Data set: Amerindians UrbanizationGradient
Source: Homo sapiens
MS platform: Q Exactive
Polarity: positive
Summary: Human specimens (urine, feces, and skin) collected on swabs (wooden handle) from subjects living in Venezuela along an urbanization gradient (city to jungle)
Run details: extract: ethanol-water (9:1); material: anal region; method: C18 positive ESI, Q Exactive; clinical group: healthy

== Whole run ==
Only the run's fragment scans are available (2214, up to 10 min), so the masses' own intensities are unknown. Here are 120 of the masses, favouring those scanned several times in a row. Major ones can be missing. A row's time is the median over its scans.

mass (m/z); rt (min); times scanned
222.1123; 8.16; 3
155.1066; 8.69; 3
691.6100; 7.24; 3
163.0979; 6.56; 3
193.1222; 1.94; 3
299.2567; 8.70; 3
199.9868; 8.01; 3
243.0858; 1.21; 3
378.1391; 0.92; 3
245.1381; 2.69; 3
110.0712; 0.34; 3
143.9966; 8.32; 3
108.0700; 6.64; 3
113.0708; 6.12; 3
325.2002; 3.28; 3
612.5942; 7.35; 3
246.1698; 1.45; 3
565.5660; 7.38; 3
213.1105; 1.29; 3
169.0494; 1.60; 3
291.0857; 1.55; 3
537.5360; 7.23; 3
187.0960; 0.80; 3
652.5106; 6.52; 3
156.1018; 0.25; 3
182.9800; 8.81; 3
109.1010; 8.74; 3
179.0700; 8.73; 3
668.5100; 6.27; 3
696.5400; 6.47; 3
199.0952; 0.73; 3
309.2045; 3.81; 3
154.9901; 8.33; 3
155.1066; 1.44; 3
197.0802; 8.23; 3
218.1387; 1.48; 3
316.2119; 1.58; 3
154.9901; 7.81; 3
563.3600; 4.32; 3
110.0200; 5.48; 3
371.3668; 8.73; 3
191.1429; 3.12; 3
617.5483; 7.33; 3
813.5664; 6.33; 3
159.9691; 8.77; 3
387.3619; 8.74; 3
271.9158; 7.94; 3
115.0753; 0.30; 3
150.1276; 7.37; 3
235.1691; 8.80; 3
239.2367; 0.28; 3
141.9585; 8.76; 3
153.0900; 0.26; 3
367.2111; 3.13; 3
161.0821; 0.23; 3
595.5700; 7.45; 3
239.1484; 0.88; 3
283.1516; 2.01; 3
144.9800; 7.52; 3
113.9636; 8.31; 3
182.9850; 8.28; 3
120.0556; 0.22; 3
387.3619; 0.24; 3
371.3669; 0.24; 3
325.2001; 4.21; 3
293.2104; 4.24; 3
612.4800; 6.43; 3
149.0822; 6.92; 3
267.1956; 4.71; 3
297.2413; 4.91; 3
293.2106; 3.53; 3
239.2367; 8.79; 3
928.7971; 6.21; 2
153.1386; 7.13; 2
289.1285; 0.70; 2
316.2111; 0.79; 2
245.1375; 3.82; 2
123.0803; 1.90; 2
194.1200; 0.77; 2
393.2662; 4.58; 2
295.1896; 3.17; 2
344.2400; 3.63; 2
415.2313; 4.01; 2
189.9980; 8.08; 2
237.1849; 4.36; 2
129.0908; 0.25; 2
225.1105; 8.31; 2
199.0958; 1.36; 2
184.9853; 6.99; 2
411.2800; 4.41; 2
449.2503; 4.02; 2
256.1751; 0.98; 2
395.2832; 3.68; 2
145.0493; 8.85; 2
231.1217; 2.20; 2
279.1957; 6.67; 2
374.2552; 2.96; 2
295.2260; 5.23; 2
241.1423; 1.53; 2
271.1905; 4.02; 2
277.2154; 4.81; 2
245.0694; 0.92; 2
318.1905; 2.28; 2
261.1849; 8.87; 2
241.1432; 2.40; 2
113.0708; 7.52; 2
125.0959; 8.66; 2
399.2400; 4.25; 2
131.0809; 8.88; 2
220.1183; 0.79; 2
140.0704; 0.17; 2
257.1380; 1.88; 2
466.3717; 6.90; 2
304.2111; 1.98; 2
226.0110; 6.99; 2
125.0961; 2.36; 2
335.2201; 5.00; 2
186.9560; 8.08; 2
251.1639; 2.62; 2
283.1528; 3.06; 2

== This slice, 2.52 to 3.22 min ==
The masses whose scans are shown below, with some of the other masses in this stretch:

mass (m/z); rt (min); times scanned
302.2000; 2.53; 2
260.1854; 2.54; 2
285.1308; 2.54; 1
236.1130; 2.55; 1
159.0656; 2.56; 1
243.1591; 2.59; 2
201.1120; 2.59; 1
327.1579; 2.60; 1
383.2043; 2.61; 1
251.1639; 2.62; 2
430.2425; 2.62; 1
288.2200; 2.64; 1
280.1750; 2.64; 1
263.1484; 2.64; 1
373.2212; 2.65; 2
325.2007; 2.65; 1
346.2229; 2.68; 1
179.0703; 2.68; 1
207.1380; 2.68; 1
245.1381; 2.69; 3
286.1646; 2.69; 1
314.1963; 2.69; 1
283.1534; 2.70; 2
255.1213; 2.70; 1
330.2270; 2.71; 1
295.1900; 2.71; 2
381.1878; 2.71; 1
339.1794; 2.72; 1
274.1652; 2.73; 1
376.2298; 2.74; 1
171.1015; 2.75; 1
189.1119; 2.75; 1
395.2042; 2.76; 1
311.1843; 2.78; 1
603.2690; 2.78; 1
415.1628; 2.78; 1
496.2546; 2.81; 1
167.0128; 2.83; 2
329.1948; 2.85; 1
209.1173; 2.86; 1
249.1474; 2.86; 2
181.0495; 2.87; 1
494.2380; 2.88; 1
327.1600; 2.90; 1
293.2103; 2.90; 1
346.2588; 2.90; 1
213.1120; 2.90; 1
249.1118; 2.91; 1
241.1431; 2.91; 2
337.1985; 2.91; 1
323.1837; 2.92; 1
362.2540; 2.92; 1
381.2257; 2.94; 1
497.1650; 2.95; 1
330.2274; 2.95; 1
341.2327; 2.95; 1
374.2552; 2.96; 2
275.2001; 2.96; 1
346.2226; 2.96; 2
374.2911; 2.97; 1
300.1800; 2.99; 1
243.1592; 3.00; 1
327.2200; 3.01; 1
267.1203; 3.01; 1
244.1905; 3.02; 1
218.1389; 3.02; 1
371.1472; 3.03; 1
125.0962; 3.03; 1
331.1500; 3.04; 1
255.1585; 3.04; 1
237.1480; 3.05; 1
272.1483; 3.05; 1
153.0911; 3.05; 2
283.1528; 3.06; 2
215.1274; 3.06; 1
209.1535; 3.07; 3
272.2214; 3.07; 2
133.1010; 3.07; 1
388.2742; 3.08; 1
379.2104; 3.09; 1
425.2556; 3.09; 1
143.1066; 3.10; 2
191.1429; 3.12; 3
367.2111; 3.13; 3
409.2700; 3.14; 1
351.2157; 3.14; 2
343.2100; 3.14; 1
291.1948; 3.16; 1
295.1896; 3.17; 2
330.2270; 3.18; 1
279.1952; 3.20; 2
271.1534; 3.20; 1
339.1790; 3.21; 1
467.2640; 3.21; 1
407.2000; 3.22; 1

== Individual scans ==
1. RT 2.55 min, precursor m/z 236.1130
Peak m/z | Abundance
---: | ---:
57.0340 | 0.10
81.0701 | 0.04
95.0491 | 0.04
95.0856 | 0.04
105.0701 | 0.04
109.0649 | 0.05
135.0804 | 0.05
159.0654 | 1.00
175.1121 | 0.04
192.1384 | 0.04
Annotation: [M+NH4]+ of C9H14O6, probably triacetin, CC(=O)OCC(COC(C)=O)OC(C)=O.
Chance of each structure for C9H14O6 [M+NH4]+: triacetin, CC(=O)OCC(COC(C)=O)OC(C)=O (0.78) | 1,1-diacetyloxypropan-2-yl acetate, CC(=O)OC(C)C(OC(C)=O)OC(C)=O (0.11) | not listed (0.11)
Peak assignments: 57.0340 C3H5O+ | 109.0649 C7H9O+ | 159.0654 C7H11O4+ loss of C2H7NO2

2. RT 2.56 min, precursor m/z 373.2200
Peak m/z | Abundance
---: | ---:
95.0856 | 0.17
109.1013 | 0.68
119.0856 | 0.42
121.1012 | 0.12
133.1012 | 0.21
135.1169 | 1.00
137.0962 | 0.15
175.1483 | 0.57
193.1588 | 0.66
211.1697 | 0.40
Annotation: Likely formula C19H32O7 ([M+H]+, ion C19H33O7+). Likely class: Fatty Acyls.
Chance of each structure for C19H32O7 [M+H]+: CC1=CC(=O)CC(C)(C)C1CCC(C)OC1OC(CO)C(O)C(O)C1O (0.12) | not listed (0.88)
Peak assignments: 95.0856 C7H11+ | 109.1013 C8H13+ | 119.0856 C9H11+ | 135.1169 C10H15+ | 137.0962 C9H13O+ | 175.1483 C13H19+ | 193.1588 C13H21O+ | 211.1697 C13H23O2+

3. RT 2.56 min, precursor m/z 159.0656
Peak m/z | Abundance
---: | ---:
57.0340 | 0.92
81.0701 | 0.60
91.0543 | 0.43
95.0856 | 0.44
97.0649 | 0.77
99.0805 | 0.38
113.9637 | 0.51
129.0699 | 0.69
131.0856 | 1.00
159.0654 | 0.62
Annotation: Ion formula probably C7H11O4+. May be an in-source fragment. Much of the strong signal is not assigned to this ion.

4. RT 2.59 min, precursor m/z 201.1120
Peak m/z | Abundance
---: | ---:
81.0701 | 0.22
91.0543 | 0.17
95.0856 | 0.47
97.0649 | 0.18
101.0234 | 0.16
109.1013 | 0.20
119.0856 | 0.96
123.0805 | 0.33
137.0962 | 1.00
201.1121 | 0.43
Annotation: Likely formula C10H16O4 ([M+H]+, ion C10H17O4+).
Peak assignments: 81.0701 C6H9+ | 91.0543 C7H7+ | 95.0856 C7H11+ | 97.0649 C6H9O+ | 101.0234 C4H5O3+ | 109.1013 C8H13+ loss of C2H4O4 | 119.0856 C9H11+ | 137.0962 C9H13O+ loss of CH2O2 + H2O | 201.1121 C10H17O4+ precursor

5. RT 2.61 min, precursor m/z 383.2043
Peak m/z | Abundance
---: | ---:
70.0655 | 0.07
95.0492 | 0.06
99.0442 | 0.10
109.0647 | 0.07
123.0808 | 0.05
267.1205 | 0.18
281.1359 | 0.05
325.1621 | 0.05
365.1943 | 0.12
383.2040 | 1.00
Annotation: Mass differences fit H2O to 365.1943. By mass alone: 70.0655 C4H8N+. Commonly read as 70.0655 (proline immonium), though other structures fit. Formula: undetermined. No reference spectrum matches.

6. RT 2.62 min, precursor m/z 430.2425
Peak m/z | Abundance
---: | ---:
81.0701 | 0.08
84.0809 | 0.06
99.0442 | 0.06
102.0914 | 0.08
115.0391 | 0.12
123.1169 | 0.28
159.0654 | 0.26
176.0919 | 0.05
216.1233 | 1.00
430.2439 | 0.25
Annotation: [M+H]+ of C21H35NO8, probably COC(=O)CCC(=O)OCCN1C(C)(C)CC(OC(=O)CCC(=O)OC)CC1(C)C.
Chance of each structure for C21H35NO8 [M+H]+: COC(=O)CCC(=O)OCCN1C(C)(C)CC(OC(=O)CCC(=O)OC)CC1(C)C (0.78) | not listed (0.22)
Peak assignments: 81.0701 C6H9+ | 84.0809 C5H10N+ tetrahydropyridinium (piperidine type) | 99.0442 C5H7O2+ | 102.0914 C5H12NO+ | 115.0391 C5H7O3+ | 123.1169 C9H15+ | 159.0654 C7H11O4+ | 176.0919 C7H14NO4+ | 216.1233 C10H18NO4+ | 430.2439 C21H36NO8+ precursor

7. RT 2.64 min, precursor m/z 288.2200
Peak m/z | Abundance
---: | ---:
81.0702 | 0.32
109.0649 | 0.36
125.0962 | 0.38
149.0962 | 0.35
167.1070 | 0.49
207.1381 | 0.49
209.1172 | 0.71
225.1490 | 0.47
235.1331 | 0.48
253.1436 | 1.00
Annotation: By mass alone: 81.0702 C6H9+. Formula: undetermined. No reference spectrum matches.

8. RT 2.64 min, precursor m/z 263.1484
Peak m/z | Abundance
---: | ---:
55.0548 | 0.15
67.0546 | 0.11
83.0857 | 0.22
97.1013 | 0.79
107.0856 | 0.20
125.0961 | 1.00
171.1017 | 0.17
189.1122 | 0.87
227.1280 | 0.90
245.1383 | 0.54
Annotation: Probably MG 9:1;O2, C12H22O6, as [M+H]+.
Peak assignments: 55.0548 C4H7+ | 67.0546 C5H7+ | 83.0857 C6H11+ | 97.1013 C7H13+ | 107.0856 C8H11+ | 171.1017 C9H15O3+ loss of C3H8O3 | 189.1122 C9H17O4+ loss of C3H6O2 | 227.1280 C12H19O4+ loss of 2 H2O | 245.1383 C12H21O5+ loss of H2O

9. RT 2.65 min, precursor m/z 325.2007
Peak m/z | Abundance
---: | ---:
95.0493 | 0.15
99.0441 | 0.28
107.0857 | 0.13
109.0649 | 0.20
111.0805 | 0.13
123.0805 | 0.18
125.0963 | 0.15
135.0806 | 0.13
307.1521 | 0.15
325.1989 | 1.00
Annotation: By mass alone: 107.0857 C8H11+, 95.0493 C6H7O+. Formula: undetermined. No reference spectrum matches.

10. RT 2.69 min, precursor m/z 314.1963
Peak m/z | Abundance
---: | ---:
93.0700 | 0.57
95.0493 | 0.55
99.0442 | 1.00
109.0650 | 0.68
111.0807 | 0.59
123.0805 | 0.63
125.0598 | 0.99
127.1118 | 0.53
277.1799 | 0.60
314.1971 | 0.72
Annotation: Likely formula C16H24O5 ([M+NH4]+, ion C16H28NO5+).
Peak assignments: 93.0700 C7H9+ | 95.0493 C6H7O+ | 99.0442 C5H7O2+ | 109.0650 C7H9O+ | 111.0807 C7H11O+ | 125.0598 C7H9O2+ | 127.1118 C8H15O+ | 314.1971 C16H28NO5+ precursor

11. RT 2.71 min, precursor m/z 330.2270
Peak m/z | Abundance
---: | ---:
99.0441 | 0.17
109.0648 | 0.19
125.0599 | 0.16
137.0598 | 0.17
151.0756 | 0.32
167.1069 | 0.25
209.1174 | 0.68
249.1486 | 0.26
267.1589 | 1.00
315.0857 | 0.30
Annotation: Likely formula C17H28O5 ([M+NH4]+, ion C17H32NO5+).
Chance of each structure for C17H28O5 [M+NH4]+: Arteether, CCOC1OC2OC3(C)CCC4C(C)CCC(C1C)C24OO3 (0.22) | not listed (0.78)
Peak assignments: 99.0441 C5H7O2+ | 109.0648 C7H9O+ | 125.0599 C7H9O2+ | 137.0598 C8H9O2+ | 151.0756 C9H11O2+ | 167.1069 C10H15O2+ | 249.1486 C15H21O3+ | 267.1589 C15H23O4+

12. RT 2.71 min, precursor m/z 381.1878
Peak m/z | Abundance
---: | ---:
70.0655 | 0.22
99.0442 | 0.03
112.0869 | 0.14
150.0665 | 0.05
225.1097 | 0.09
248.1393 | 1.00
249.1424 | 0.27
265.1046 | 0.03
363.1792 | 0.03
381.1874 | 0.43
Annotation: By mass alone: 70.0655 C4H8N+. Commonly read as 70.0655 (proline immonium), though other structures fit. Formula: undetermined. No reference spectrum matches.

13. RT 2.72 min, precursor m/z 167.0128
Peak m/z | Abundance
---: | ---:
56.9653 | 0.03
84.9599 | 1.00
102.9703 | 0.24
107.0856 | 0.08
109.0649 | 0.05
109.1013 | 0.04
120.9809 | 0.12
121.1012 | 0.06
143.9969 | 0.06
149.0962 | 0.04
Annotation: Reads as inorganic or metal-containing ion.

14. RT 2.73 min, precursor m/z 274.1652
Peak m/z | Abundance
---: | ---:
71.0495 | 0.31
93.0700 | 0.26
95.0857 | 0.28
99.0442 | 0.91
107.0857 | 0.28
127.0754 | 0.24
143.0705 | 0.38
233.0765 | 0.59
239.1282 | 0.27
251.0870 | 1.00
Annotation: Likely formula C13H20O5 ([M+NH4]+, ion C13H24NO5+).
Peak assignments: 71.0495 C4H7O+ | 93.0700 C7H9+ | 95.0857 C7H11+ | 99.0442 C5H7O2+ | 107.0857 C8H11+ | 127.0754 C7H11O2+ | 143.0705 C7H11O3+ | 239.1282 C13H19O4+ loss of H2O + NH3

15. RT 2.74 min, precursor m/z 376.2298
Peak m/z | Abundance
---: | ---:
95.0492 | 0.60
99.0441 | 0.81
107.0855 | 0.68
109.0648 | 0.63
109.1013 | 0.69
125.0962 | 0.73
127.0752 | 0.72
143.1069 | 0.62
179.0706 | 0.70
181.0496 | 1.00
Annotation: Candidate ion formulas, none certain: C16H35NNaO7+ 0.81. If right, neutral C16H35NO7, [M+Na]+. If C16H35NNaO7+: assigned ions: 179.0706 C10H11O3+, 143.1069 C8H15O2+, 127.0752 C7H11O2+, 109.1013 C8H13+, 109.0648 C7H9O+, 107.0855 C8H11+, 99.0441 C5H7O2+, 95.0492 C6H7O+. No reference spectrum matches.

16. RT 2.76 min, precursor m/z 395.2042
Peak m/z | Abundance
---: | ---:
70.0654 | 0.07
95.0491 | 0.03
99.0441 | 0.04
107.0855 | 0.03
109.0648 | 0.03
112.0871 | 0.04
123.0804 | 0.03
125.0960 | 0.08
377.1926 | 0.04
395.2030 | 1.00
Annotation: Mass differences fit H2O to 377.1926. By mass alone: 107.0855 C8H11+, 70.0654 C4H8N+. Commonly read as 70.0654 (proline immonium), though other structures fit. Formula: undetermined. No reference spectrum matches.

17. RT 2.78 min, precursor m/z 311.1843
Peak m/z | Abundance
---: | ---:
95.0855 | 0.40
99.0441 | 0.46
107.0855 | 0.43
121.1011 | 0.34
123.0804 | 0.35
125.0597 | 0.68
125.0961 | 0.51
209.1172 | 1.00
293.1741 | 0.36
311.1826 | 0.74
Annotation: Mass differences fit H2O to 293.1741. By mass alone: 107.0855 C8H11+, 95.0855 C7H11+. Formula: undetermined. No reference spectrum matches.

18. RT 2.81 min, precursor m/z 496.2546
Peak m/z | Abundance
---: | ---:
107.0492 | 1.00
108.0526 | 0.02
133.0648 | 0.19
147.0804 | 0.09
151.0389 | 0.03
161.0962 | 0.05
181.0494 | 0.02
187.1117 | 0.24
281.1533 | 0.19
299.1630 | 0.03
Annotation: [M+NH4]+ of C25H34O9; a weak lead is OCC1OC(OC(CCc2ccc(O)cc2)CC(O)CCc2ccc(O)cc2)C(O)C(O)C1O or something close to it.
Peak assignments: 107.0492 C7H7O+ | 133.0648 C9H9O+ | 147.0804 C10H11O+ | 161.0962 C11H13O+ | 187.1117 C13H15O+

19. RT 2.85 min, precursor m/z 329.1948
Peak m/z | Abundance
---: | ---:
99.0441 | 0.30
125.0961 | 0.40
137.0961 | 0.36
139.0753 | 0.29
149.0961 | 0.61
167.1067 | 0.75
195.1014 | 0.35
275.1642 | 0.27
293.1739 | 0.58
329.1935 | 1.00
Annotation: Mass differences fit 2 H2O to 293.1739, 3 H2O to 275.1642. Candidate ion formulas, none certain: C17H29O6+ 0.78. If C17H29O6+: fragment formulas: 293.1739 C17H25O4+, 275.1642 C17H23O3+, 195.1014 C11H15O3+, 167.1067 C10H15O2+, 139.0753 C8H11O2+, 137.0961 C9H13O+, 99.0441 C5H7O2+. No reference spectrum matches.

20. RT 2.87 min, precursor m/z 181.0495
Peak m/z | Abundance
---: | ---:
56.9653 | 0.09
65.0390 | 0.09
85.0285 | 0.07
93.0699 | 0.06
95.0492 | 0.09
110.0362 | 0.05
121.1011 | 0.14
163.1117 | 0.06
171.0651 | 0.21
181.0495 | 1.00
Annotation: [M+H-H2O]+ of C9H10O5; best candidate, uncertain: Syringic acid, COc1cc(C(=O)O)cc(OC)c1O.
Chance of each structure for C9H10O5 [M+H-H2O]+: Syringic acid, COc1cc(C(=O)O)cc(OC)c1O (0.56) | 3-Hydroxy-4,5-dimethoxybenzoic acid, COc1cc(C(=O)O)cc(O)c1OC (0.05) | not listed (0.39)
Peak assignments: 65.0390 C5H5+ | 85.0285 C4H5O2+ loss of C5H4O2 | 93.0699 C7H9+ loss of C2O4 | 95.0492 C6H7O+ loss of C3H2O3 | 110.0362 C6H6O2+• | 181.0495 C9H9O4+ precursor

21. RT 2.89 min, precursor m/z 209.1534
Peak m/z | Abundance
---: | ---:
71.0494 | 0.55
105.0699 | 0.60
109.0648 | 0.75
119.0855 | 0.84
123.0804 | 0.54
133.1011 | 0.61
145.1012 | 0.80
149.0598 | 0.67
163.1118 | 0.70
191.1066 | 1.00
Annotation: Likely formula C13H20O2 ([M+H]+, ion C13H21O2+).
Chance of each structure for C13H20O2 [M+H]+: CC(=O)C=CC12OC1(C)CCCC2(C)C (0.04) | CC(=O)C=CC1C(C)=CC(O)CC1(C)C (0.04) | CC(=O)C=CC1C(C)=CCC(O)C1(C)C (0.04) | not listed (0.88)
Peak assignments: 71.0494 C4H7O+ | 105.0699 C8H9+ | 109.0648 C7H9O+ | 119.0855 C9H11+ loss of C4H10O2 | 145.1012 C11H13+ | 163.1118 C11H15O+ loss of C2H6O

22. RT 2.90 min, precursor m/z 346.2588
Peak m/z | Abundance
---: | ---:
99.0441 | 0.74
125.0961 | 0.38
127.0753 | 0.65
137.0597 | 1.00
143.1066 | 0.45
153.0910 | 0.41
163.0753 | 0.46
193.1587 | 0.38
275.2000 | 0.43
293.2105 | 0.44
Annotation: Likely formula C18H32O5 ([M+NH4]+, ion C18H36NO5+).
Peak assignments: 99.0441 C5H7O2+ | 127.0753 C7H11O2+ | 137.0597 C8H9O2+ | 143.1066 C8H15O2+ | 153.0910 C9H13O2+ | 163.0753 C10H11O2+ | 275.2000 C18H27O2+ | 293.2105 C18H29O3+ loss of 2 H2O + NH3

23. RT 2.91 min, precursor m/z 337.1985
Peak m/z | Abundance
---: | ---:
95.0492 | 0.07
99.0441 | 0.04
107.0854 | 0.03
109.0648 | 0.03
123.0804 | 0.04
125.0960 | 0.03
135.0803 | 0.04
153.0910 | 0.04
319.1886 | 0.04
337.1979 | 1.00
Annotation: Mass differences fit H2O to 319.1886. By mass alone: 107.0854 C8H11+. Candidate ion formulas, none certain: C17H30NaO5+ 0.41. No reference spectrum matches.

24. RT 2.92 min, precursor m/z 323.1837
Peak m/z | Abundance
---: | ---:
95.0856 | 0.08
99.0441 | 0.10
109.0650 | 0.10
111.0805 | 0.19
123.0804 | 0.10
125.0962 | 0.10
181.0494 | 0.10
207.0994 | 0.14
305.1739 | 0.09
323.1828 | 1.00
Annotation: Mass differences fit H2O to 305.1739. By mass alone: 109.0650 C7H9O+, 95.0856 C7H11+. Formula: undetermined. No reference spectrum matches.

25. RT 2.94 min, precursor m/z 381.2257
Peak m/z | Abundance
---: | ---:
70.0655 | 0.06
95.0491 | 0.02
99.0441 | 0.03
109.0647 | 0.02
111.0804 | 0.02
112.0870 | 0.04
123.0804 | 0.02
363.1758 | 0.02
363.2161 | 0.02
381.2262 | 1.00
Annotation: Mass differences fit H2O to 363.2161. By mass alone: 70.0655 C4H8N+. Commonly read as 70.0655 (proline immonium), though other structures fit. Formula: undetermined. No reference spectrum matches.

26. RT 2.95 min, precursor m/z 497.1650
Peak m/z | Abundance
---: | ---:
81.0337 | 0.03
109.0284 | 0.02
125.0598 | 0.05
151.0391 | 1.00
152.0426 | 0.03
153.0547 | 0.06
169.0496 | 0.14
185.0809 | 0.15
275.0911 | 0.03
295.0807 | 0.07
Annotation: [M+H]+ of C23H28O12; a weak lead is COc1cc(C(=O)OCC2OC(Oc3cc(OC)c(OC)c(OC)c3)C(O)C(O)C2O)ccc1O or something close to it. Likely class: Tannins.
Peak assignments: 125.0598 C7H9O2+ | 151.0391 C8H7O3+ | 153.0547 C8H9O3+ | 169.0496 C8H9O4+ | 185.0809 C9H13O4+ | 295.0807 C14H15O7+

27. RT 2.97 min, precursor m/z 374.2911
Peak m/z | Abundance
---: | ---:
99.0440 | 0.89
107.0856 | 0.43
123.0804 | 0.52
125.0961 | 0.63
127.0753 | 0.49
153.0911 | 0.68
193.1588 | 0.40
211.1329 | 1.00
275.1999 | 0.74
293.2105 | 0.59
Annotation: By mass alone: 107.0856 C8H11+. Candidate ion formulas, none certain: C20H40NO5+ 0.39. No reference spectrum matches.

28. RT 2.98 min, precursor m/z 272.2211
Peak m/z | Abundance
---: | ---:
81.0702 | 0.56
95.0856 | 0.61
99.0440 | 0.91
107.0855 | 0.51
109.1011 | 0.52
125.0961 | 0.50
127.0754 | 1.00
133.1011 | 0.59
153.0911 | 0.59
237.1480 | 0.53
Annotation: Ion formula probably C15H30NO3+.
Peak assignments: 81.0702 C6H9+ | 95.0856 C7H11+ | 99.0440 C5H7O2+ | 107.0855 C8H11+ | 109.1011 C8H13+ | 127.0754 C7H11O2+

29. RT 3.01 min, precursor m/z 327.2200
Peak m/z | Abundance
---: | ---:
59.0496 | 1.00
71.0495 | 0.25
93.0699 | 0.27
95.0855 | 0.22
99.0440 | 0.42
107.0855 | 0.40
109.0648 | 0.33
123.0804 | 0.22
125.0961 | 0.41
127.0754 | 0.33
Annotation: By mass alone: 107.0855 C8H11+, 95.0855 C7H11+, 93.0699 C7H9+, 71.0495 C4H7O+, 59.0496 C3H7O+. Formula: undetermined. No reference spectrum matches.

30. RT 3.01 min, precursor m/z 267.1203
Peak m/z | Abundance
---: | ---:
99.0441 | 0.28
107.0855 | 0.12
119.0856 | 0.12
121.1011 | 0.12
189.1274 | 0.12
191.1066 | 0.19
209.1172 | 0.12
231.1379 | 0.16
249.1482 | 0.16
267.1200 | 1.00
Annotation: By mass alone: 107.0855 C8H11+. Formula: undetermined. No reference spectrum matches.

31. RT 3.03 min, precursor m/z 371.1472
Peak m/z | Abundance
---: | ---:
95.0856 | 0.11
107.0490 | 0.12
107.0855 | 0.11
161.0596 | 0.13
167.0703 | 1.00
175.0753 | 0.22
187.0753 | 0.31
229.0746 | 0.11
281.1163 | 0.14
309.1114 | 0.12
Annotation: Probably not a sample metabolite as such: calcium adduct ion, CaC13H28N2O6Na+.

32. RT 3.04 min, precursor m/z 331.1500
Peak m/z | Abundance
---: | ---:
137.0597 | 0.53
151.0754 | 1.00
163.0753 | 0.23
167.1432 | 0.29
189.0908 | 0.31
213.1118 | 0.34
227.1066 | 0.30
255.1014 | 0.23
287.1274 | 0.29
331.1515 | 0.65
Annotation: Ion formula probably C17H24NaO5+. Another ion of the same compound would help confirm this.
Peak assignments: 137.0597 C8H9O2+ | 151.0754 C9H11O2+ | 163.0753 C10H11O2+ | 167.1432 C11H19O+ | 189.0908 C12H13O2+ | 213.1118 C11H17O4+ | 227.1066 C15H15O2+ | 331.1515 C17H24NaO5+ precursor

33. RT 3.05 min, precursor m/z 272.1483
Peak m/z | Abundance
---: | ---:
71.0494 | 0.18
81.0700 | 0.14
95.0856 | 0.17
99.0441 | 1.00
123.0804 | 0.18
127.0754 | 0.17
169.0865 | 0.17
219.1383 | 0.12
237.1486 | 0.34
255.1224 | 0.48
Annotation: Ion formula probably C13H22NO5+.
Peak assignments: 71.0494 C4H7O+ | 81.0700 C6H9+ | 95.0856 C7H11+ | 99.0441 C5H7O2+ | 127.0754 C7H11O2+ | 169.0865 C9H13O3+ | 255.1224 C13H19O5+ loss of NH3

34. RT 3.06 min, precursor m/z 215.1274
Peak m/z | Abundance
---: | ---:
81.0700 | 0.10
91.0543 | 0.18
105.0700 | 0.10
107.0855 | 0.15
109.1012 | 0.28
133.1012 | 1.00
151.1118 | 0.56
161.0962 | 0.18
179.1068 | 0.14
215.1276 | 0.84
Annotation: Tentatively the lipid FA 11:2;O2 (C11H18O4, [M+H]+).
Peak assignments: 81.0700 C6H9+ | 91.0543 C7H7+ | 105.0700 C8H9+ | 107.0855 C8H11+ | 109.1012 C8H13+ | 151.1118 C10H15O+ loss of CH2O2 + H2O | 161.0962 C11H13O+ loss of 3 H2O | 179.1068 C11H15O2+ loss of 2 H2O | 215.1276 C11H19O4+ precursor

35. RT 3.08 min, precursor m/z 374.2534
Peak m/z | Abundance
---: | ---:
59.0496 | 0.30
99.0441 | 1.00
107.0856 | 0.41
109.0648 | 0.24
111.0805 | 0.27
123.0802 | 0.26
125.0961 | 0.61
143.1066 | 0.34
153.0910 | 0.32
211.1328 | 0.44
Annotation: Likely formula C19H32O6 ([M+NH4]+, ion C19H36NO6+).
Peak assignments: 59.0496 C3H7O+ | 99.0441 C5H7O2+ | 107.0856 C8H11+ | 109.0648 C7H9O+ | 111.0805 C7H11O+ | 143.1066 C8H15O2+ | 153.0910 C9H13O2+ | 211.1328 C12H19O3+

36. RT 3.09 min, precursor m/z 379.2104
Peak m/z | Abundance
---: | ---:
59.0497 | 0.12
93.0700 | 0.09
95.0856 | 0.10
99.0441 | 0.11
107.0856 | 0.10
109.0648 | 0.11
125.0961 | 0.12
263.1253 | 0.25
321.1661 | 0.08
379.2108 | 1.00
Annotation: By mass alone: 107.0856 C8H11+, 95.0856 C7H11+, 93.0700 C7H9+, 59.0497 C3H7O+. Formula: undetermined. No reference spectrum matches.

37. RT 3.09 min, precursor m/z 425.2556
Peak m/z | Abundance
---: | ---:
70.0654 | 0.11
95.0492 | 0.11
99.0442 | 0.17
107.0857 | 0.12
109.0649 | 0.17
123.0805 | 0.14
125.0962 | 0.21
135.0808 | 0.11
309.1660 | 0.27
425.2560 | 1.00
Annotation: By mass alone: 107.0857 C8H11+, 99.0442 C5H7O2+, 70.0654 C4H8N+. Commonly read as 70.0654 (proline immonium), though other structures fit. Formula: undetermined. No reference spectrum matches.

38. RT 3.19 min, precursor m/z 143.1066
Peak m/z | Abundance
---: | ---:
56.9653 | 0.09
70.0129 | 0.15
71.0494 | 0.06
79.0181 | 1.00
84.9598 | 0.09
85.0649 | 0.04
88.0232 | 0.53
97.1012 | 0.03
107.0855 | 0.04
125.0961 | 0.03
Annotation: Likely formula C8H14O2 ([M+H]+, ion C8H15O2+). Much of the strong signal is not assigned to this ion.

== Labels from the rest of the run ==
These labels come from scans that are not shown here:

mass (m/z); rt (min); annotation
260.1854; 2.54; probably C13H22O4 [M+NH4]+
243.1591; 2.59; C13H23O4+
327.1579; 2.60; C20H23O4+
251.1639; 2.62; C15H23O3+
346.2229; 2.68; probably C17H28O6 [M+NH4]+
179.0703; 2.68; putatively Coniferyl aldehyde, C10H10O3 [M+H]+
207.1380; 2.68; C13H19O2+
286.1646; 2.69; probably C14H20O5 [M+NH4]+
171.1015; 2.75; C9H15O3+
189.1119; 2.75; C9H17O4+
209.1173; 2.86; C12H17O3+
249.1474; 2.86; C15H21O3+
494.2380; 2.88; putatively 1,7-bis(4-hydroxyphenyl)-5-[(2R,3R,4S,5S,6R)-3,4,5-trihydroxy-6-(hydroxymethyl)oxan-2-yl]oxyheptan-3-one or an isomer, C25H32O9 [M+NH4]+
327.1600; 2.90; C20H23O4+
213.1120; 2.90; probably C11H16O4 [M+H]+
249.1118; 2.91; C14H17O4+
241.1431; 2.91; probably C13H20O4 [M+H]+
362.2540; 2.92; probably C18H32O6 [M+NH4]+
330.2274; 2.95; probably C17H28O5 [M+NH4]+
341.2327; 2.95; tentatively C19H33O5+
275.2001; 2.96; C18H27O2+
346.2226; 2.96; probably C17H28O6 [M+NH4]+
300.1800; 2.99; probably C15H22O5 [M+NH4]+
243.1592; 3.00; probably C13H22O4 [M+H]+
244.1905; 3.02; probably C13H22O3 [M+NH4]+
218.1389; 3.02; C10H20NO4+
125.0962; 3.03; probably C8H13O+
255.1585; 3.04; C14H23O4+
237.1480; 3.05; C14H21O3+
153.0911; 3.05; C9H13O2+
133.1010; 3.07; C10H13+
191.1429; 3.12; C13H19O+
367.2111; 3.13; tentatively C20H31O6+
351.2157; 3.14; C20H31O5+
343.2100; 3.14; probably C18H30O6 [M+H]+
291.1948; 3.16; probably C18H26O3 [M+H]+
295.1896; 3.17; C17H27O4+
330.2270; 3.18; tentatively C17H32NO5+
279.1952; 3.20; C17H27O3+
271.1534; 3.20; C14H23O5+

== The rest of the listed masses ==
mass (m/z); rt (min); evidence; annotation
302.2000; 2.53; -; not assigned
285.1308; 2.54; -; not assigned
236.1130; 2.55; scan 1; likely triacetin, C9H14O6 [M+NH4]+
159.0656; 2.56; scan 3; tentatively C7H11O4+ (the spectrum may be mixed)
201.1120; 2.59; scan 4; probably C10H16O4 [M+H]+
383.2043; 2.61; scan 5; not assigned
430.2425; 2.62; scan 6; likely COC(=O)CCC(=O)OCCN1C(C)(C)CC(OC(=O)CCC(=O)OC)CC1(C)C, C21H35NO8 [M+H]+, usually a lab contaminant
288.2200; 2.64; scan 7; not assigned
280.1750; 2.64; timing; probably [M+NH4]+ of the molecule that gives 263.1484 (likely MG 9:1;O2)
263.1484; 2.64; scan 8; likely MG 9:1;O2, C12H22O6 [M+H]+
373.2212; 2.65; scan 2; probably C19H32O7 [M+H]+
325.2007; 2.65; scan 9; not assigned
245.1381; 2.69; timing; probably [M+H-H2O]+ of the molecule that gives 263.1484 (likely MG 9:1;O2)
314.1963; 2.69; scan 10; probably C16H24O5 [M+NH4]+
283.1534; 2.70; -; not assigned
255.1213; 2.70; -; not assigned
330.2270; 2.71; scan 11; probably C17H28O5 [M+NH4]+
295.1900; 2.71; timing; probably [M+H-H2O]+ of the molecule that gives 330.2270 (C17H28O5)
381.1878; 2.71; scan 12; not assigned
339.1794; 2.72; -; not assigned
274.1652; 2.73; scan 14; probably C13H20O5 [M+NH4]+
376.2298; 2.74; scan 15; not assigned
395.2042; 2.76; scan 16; not assigned
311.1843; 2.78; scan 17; not assigned
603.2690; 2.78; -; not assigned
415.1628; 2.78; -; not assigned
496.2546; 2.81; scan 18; tentatively OCC1OC(OC(CCc2ccc(O)cc2)CC(O)CCc2ccc(O)cc2)C(O)C(O)C1O or an isomer, C25H34O9 [M+NH4]+
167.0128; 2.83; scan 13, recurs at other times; probably an inorganic or metal-containing ion (perhaps background, or a peak's tail)
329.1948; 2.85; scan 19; not assigned
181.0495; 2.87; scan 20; tentatively Syringic acid, C9H10O5 [M+H-H2O]+
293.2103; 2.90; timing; probably [M+H-2H2O]+ of the molecule that gives 346.2588 (C18H32O5)
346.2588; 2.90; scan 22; probably C18H32O5 [M+NH4]+
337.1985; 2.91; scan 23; not assigned
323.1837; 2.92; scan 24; not assigned
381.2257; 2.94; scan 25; not assigned
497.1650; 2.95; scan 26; tentatively COc1cc(C(=O)OCC2OC(Oc3cc(OC)c(OC)c(OC)c3)C(O)C(O)C2O)ccc1O or an isomer, C23H28O12 [M+H]+
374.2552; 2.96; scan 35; probably C19H32O6 [M+NH4]+
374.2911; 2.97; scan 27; not assigned
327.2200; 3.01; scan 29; not assigned
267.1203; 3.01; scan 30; not assigned
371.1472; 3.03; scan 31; probably a calcium adduct ion
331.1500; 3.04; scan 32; tentatively C17H24NaO5+
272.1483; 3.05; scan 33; tentatively C13H22NO5+
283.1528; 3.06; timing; probably [M+H]+ of the molecule that gives 300.1800 (C15H22O5)
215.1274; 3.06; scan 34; tentatively FA 11:2;O2, C11H18O4 [M+H]+
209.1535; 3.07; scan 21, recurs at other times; probably C13H20O2 [M+H]+ (perhaps background, or a peak's tail)
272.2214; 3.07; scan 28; tentatively C15H30NO3+
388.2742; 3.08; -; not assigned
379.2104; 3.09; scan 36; not assigned
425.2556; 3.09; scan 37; not assigned
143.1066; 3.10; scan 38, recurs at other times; probably C8H14O2 [M+H]+ (the spectrum may be mixed) (perhaps background, or a peak's tail)
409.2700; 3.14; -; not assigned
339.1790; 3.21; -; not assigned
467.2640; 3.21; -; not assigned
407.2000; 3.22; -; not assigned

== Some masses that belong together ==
- At 2.64 min, 3 masses probably come from one molecule, likely MG 9:1;O2 (C12H22O6): 263.1484 [M+H]+, 280.1750 [M+NH4]+ and 245.1381 [M+H-H2O]+.
- At 2.71 min, 2 masses probably come from one molecule, C17H28O5: 330.2270 [M+NH4]+ and 295.1900 [M+H-H2O]+.
- At 2.90 min, 2 masses probably come from one molecule, C18H32O5: 346.2588 [M+NH4]+ and 293.2103 [M+H-2H2O]+.
- At 2.99 min, 2 masses probably come from one molecule, C15H22O5: 300.1800 [M+NH4]+ and 283.1528 [M+H]+.